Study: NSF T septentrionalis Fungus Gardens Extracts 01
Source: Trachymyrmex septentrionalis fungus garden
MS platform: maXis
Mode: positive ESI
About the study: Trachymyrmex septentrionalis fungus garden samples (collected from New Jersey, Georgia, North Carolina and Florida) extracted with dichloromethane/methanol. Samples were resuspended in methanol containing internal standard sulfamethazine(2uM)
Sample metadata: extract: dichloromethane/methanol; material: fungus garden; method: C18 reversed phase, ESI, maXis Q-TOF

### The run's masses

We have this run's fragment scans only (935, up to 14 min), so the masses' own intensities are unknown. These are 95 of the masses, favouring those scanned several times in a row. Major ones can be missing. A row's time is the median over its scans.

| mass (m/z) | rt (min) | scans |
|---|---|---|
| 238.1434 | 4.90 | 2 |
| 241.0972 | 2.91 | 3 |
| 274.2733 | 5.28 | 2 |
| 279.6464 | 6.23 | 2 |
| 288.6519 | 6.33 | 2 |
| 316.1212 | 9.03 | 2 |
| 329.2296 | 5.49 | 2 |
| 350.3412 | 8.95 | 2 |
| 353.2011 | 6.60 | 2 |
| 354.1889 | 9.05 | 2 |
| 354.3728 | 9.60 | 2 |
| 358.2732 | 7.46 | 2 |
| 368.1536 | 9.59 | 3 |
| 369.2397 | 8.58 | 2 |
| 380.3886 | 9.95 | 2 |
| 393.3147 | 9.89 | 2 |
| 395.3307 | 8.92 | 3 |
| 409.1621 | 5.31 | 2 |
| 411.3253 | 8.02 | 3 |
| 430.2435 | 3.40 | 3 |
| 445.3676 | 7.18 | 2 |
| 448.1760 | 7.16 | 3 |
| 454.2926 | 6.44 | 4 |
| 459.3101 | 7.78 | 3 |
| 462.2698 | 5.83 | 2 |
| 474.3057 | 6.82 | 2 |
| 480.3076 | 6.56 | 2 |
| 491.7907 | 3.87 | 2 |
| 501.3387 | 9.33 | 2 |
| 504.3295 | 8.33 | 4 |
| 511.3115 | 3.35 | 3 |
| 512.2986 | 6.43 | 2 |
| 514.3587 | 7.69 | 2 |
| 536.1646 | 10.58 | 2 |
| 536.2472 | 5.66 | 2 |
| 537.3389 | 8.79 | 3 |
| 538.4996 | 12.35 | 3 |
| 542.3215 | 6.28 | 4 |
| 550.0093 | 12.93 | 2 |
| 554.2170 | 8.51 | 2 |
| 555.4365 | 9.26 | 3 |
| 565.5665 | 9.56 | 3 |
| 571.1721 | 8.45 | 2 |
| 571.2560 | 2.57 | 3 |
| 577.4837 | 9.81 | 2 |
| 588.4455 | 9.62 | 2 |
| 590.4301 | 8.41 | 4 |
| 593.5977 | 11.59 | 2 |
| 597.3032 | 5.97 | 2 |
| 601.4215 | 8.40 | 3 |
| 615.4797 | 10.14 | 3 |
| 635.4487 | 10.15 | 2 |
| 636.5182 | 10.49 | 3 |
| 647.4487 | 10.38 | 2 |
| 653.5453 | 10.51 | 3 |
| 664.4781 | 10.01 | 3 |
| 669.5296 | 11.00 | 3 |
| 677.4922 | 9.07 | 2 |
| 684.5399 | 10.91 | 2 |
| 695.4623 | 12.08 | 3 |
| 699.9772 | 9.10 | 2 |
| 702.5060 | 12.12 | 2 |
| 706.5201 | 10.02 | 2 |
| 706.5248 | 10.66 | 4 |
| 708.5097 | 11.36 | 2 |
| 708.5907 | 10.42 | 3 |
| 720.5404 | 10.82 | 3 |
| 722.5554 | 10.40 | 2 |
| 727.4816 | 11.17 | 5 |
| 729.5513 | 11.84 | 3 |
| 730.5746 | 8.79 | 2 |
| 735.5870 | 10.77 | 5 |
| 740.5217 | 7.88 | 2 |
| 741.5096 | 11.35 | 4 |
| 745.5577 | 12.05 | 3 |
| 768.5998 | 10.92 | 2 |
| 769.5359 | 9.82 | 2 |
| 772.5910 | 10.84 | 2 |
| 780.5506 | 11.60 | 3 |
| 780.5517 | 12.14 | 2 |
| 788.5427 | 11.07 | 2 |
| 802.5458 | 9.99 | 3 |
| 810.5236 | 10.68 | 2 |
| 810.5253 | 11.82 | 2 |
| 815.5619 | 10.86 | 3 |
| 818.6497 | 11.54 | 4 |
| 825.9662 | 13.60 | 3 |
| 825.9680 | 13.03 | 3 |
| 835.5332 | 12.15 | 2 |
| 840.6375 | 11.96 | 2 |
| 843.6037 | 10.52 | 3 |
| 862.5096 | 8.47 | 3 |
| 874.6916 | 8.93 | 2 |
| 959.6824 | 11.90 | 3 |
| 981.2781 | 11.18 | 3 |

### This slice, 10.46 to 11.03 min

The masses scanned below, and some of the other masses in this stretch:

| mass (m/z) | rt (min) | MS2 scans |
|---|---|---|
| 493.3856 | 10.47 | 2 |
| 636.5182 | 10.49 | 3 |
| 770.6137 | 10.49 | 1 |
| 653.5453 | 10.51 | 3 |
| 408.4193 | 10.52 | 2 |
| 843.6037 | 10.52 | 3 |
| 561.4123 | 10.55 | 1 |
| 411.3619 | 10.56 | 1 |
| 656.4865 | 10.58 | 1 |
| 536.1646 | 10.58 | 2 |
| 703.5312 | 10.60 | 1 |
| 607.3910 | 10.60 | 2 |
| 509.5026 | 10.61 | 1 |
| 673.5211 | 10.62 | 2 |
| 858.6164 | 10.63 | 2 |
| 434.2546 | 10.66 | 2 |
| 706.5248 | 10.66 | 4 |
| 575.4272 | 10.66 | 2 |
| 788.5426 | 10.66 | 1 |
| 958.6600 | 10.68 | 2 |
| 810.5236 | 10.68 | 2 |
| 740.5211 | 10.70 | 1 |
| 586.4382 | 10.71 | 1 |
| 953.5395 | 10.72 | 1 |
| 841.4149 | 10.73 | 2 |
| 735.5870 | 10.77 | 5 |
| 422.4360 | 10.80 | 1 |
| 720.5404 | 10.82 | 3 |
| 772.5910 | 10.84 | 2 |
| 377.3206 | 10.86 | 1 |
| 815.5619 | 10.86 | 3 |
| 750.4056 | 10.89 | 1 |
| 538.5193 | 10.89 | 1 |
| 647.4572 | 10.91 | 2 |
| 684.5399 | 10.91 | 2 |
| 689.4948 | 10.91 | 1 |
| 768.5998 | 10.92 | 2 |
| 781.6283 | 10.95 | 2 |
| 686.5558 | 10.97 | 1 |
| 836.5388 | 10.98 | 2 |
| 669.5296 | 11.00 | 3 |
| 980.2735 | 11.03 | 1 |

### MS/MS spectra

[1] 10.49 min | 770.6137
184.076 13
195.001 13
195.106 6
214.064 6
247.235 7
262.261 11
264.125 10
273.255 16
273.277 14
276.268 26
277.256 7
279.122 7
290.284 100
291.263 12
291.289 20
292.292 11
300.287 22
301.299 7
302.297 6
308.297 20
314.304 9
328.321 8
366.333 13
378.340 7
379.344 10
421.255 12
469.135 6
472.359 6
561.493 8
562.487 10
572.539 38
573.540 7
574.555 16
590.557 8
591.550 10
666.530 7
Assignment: Best ion formula, uncertain: C44H84NO9+.
Annotated peaks:
  184.076 C12H10NO+
  276.268 C19H34N+
  279.122 C15H19O5+
  290.284 C20H36N+
  314.304 C19H40NO2+
  328.321 C20H42NO2+
  572.539 C38H70NO2+
  574.555 C38H72NO2+
  591.550 C42H71O+
  666.530 C39H72NO7+

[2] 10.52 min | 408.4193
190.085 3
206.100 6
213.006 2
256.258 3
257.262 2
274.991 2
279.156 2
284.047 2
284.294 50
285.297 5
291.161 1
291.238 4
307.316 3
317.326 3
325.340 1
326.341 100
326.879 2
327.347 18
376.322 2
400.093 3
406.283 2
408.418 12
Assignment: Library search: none. Candidate ion formulas, none certain: C27H54NO+, score 0.20.

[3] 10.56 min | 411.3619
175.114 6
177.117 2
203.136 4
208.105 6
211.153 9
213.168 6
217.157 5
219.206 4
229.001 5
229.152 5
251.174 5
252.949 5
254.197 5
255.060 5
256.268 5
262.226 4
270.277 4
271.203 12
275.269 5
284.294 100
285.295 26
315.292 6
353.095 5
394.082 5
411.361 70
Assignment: Best ion formula, uncertain: C29H47O+. A better scan would help confirm this. Some main peaks are unassigned, so the spectrum may be mixed.

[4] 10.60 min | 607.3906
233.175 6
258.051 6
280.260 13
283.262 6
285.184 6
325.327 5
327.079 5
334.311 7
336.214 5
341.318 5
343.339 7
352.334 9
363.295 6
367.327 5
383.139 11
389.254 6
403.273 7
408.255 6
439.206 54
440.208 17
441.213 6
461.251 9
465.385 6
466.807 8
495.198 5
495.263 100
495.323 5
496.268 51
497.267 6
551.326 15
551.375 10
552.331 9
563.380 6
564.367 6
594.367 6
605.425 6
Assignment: Best ion formula, uncertain: C38H56O4P+. A better scan would help confirm this.

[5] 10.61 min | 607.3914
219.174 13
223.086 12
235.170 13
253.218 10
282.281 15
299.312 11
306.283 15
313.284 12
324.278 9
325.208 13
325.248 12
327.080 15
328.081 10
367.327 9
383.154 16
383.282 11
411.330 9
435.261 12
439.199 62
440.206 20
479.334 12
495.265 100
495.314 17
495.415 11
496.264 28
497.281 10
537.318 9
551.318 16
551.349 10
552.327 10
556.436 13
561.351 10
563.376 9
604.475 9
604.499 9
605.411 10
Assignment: Best ion formula, uncertain: C38H56O4P+. A better scan would help confirm this.

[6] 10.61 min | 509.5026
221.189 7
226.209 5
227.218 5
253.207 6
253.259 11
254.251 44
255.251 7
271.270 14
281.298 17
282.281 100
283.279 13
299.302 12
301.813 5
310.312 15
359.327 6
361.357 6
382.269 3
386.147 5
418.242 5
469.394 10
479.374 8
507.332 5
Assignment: Best ion formula, uncertain: C32H65N2O2+. A better scan would help confirm this.

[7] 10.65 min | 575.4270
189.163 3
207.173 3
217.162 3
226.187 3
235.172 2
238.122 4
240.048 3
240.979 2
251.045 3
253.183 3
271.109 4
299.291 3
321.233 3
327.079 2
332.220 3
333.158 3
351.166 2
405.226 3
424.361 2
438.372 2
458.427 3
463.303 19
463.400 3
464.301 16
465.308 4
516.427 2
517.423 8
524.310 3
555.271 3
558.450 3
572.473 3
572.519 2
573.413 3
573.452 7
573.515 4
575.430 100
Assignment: Best ion formula, uncertain: C33H60NaO6+. A better scan would help confirm this.

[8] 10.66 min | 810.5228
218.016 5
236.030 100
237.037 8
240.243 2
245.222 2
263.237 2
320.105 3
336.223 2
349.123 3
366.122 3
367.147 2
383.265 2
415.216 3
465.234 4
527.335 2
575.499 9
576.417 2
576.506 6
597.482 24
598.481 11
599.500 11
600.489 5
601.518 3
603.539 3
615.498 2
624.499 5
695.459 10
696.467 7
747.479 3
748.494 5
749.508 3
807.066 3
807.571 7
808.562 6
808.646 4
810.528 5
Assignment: Ion C42H78NNaO10P+, likely [M+Na]+ of C42H78NO10P; structure open. Likely class: Glycerophospholipids.
Annotated peaks:
  236.030 C5H12NNaO6P+
  575.499 C35H68NaO4+
  599.500 C37H68NaO4+
  624.499 C40H66NO4+
  810.528 C42H78NNaO10P+ precursor

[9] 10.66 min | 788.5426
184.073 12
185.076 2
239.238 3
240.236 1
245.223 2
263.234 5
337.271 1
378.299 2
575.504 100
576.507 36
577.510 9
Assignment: Comes out with scan 8, and together they fit one molecule, C42H78NO10P, as [M+Na]+ there and [M+H]+ here. Lipid PS 36:2 (C42H78NO10P, [M+H]+); chains and positions are not fixed.
Annotated peaks:
  184.073 C5H15NO4P+
  575.504 C37H67O4+

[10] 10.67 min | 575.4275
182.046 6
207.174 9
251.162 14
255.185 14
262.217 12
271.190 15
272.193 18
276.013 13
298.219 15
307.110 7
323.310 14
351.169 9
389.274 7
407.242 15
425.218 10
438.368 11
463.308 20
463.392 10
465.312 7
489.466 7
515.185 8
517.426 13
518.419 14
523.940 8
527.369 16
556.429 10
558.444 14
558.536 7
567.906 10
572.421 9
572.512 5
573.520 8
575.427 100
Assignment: Best ion formula, uncertain: C33H60NaO6+. A better scan would help confirm this.

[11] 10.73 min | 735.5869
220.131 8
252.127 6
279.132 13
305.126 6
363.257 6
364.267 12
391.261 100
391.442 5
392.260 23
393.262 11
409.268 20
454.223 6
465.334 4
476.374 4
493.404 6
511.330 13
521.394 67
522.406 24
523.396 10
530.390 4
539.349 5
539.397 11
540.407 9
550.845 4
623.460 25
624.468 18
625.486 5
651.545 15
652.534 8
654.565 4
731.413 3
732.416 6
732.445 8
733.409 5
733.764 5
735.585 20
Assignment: Best ion formula, uncertain: C43H79N2O7+.
Annotated peaks:
  364.267 C18H38NO6+
  391.261 C27H35O2+
  392.260 C26H34NO2+
  393.262 C23H37O5+
  409.268 C22H37N2O5+
  476.374 C29H50NO4+
  521.394 C30H53N2O5+
  623.460 C35H63N2O7+
  624.468 C35H64N2O7+•
  651.545 C42H71N2O3+
  735.585 C43H79N2O7+ precursor

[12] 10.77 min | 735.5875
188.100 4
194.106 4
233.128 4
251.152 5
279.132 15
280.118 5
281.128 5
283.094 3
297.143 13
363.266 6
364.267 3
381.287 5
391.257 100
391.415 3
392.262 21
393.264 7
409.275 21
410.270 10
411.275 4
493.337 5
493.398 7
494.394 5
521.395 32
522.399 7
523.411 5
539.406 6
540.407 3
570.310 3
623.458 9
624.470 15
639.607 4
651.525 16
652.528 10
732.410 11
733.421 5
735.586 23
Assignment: Best ion formula, uncertain: C43H79N2O7+.
Annotated peaks:
  280.118 C14H18NO5+
  281.128 C17H17N2O2+
  297.143 C14H21N2O5+
  493.398 C29H53N2O4+
  521.395 C30H53N2O5+
  523.411 C30H55N2O5+
  539.406 C30H55N2O6+
  624.470 C35H64N2O7+•
  652.528 C42H70NO4+
  735.586 C43H79N2O7+ precursor

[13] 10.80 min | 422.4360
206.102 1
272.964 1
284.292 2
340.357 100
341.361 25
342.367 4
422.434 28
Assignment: Ion C28H56NO+, likely [M+H]+ of C28H55NO; structure open.
Possible structures for C28H55NO [M+H]+ (probability):
  N-cyclohexyldocosanamide, CCCCCCCCCCCCCCCCCCCCCC(=O)NC1CCCCC1: 0.31
  not listed: 0.69
Annotated peaks:
  340.357 C22H46NO+ (C6H10 lost)
  422.434 C28H56NO+ precursor

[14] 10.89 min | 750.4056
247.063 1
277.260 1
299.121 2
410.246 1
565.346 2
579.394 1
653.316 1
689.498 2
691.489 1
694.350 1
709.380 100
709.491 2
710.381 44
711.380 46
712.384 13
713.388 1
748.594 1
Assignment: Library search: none. Candidate ion formulas, none certain: C37H61NNaO13+, score 0.09.

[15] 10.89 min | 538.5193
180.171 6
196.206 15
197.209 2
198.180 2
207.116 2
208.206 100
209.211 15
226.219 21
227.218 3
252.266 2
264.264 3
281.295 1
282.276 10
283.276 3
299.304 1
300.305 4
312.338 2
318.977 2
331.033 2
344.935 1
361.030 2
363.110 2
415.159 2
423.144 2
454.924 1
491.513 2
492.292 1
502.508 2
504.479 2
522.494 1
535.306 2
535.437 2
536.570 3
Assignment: Tentatively the lipid Cer 34:1;O2 (C34H67NO3, [M+H]+). A better scan would help confirm this.
Annotated peaks:
  196.206 C13H26N+
  208.206 C14H26N+

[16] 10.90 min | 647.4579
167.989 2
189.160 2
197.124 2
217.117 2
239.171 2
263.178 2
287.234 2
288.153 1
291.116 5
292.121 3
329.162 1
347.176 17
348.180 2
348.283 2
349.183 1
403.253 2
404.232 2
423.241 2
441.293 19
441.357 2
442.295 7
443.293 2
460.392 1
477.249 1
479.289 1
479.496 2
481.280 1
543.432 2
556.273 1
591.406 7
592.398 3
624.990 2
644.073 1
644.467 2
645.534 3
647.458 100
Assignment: Tentatively Irgafos 168, CC(C)(C)c1ccc(OP(Oc2ccc(C(C)(C)C)cc2C(C)(C)C)Oc2ccc(C(C)(C)C)cc2C(C)(C)C)c(C(C)(C)C)c1 or a related isomer (C42H63O3P, [M+H]+). Likely class: Benzene and substituted derivatives. A better scan would help confirm this.
Possible structures for C42H63O3P [M+H]+ (probability):
  Irgafos 168, CC(C)(C)c1ccc(OP(Oc2ccc(C(C)(C)C)cc2C(C)(C)C)Oc2ccc(C(C)(C)C)cc2C(C)(C)C)c(C(C)(C)C)c1: 0.35
  tris(2,6-ditert-butylphenyl) phosphite, CC(C)(C)c1cccc(C(C)(C)C)c1OP(Oc1c(C(C)(C)C)cccc1C(C)(C)C)Oc1c(C(C)(C)C)cccc1C(C)(C)C: 0.03
  not listed: 0.62
Annotated peaks:
  263.178 C20H23+
  291.116 C23H15+
  292.121 C16H21O3P+•
  347.176 C20H28O3P+
  647.458 C42H64O3P+ precursor

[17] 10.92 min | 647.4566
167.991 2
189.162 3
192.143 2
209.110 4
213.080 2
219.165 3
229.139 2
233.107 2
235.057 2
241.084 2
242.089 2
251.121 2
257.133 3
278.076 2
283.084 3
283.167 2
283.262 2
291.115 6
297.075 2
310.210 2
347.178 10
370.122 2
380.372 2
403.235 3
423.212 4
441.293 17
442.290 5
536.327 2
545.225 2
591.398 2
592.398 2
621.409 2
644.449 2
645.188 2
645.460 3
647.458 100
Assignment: The ion is C42H64O3P+. A better scan would help confirm this.

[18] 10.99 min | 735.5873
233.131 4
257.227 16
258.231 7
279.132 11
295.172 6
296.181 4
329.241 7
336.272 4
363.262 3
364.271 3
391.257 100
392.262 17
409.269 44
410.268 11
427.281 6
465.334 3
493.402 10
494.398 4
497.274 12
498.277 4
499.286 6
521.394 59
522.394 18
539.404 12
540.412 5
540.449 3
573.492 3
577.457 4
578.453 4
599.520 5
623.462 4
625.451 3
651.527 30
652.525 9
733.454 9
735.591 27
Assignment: Best ion formula, uncertain: C43H79N2O7+.
Annotated peaks:
  257.227 C19H29+
  279.132 C14H19N2O4+
  391.257 C22H35N2O4+
  409.269 C22H37N2O5+
  427.281 C22H39N2O6+
  493.402 C29H53N2O4+
  521.394 C30H53N2O5+
  539.404 C30H55N2O6+
  735.591 C43H79N2O7+ precursor

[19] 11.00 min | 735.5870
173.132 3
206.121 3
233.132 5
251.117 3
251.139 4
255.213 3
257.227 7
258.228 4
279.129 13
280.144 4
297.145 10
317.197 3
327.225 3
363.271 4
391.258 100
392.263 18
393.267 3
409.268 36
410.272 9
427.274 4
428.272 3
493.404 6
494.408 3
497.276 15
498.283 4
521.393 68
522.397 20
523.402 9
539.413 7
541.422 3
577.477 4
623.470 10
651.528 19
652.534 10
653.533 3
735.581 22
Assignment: Best ion formula, uncertain: C43H79N2O7+.
Annotated peaks:
  233.132 C18H17+
  251.139 C13H19N2O3+
  257.227 C19H29+
  297.145 C14H21N2O5+
  391.258 C22H35N2O4+
  409.268 C22H37N2O5+
  521.393 C30H53N2O5+
  651.528 C38H71N2O6+ (C5H8O lost)
  735.581 C43H79N2O7+ precursor

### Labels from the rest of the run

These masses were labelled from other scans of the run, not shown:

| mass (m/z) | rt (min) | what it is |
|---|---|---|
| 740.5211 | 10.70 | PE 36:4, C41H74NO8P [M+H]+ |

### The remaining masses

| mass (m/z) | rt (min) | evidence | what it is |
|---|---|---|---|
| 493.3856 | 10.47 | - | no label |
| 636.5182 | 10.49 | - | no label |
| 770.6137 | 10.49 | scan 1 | tentatively C44H84NO9+ |
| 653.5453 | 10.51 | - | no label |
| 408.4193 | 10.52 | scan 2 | no label |
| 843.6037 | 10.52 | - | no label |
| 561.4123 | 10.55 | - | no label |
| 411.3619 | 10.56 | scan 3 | tentatively C29H47O+ (the spectrum may be mixed) |
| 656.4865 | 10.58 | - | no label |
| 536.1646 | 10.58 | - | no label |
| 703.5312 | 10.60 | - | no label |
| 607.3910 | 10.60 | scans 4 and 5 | tentatively C38H56O4P+ |
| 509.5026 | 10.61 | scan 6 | tentatively C32H65N2O2+ |
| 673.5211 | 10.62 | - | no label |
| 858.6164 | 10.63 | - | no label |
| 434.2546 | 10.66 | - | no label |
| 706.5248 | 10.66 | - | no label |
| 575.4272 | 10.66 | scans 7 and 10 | tentatively C33H60NaO6+ |
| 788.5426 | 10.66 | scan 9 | PS 36:2, C42H78NO10P [M+H]+ |
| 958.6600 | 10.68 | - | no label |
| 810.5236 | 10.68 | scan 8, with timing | probably [M+Na]+ of the molecule that gives 788.5426 (PS 36:2) |
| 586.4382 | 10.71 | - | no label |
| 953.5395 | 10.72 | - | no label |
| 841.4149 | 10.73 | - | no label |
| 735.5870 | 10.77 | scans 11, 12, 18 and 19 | tentatively C43H79N2O7+ |
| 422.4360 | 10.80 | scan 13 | probably C28H55NO [M+H]+ |
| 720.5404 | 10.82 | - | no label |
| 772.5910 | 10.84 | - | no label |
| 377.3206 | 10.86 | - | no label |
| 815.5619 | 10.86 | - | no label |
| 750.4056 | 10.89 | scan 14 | no label |
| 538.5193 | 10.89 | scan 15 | tentatively Cer 34:1;O2, C34H67NO3 [M+H]+ |
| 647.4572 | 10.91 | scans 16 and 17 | tentatively Irgafos 168 or an isomer, C42H63O3P [M+H]+, usually a lab contaminant |
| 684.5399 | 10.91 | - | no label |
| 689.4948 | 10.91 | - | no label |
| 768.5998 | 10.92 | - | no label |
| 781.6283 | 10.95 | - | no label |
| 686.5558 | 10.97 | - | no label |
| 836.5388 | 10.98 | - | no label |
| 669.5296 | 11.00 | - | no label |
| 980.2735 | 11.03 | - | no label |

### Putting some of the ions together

- At 10.66 min, 2 masses probably come from one molecule, PS 36:2 (C42H78NO10P): 788.5426 [M+H]+ and 810.5236 [M+Na]+.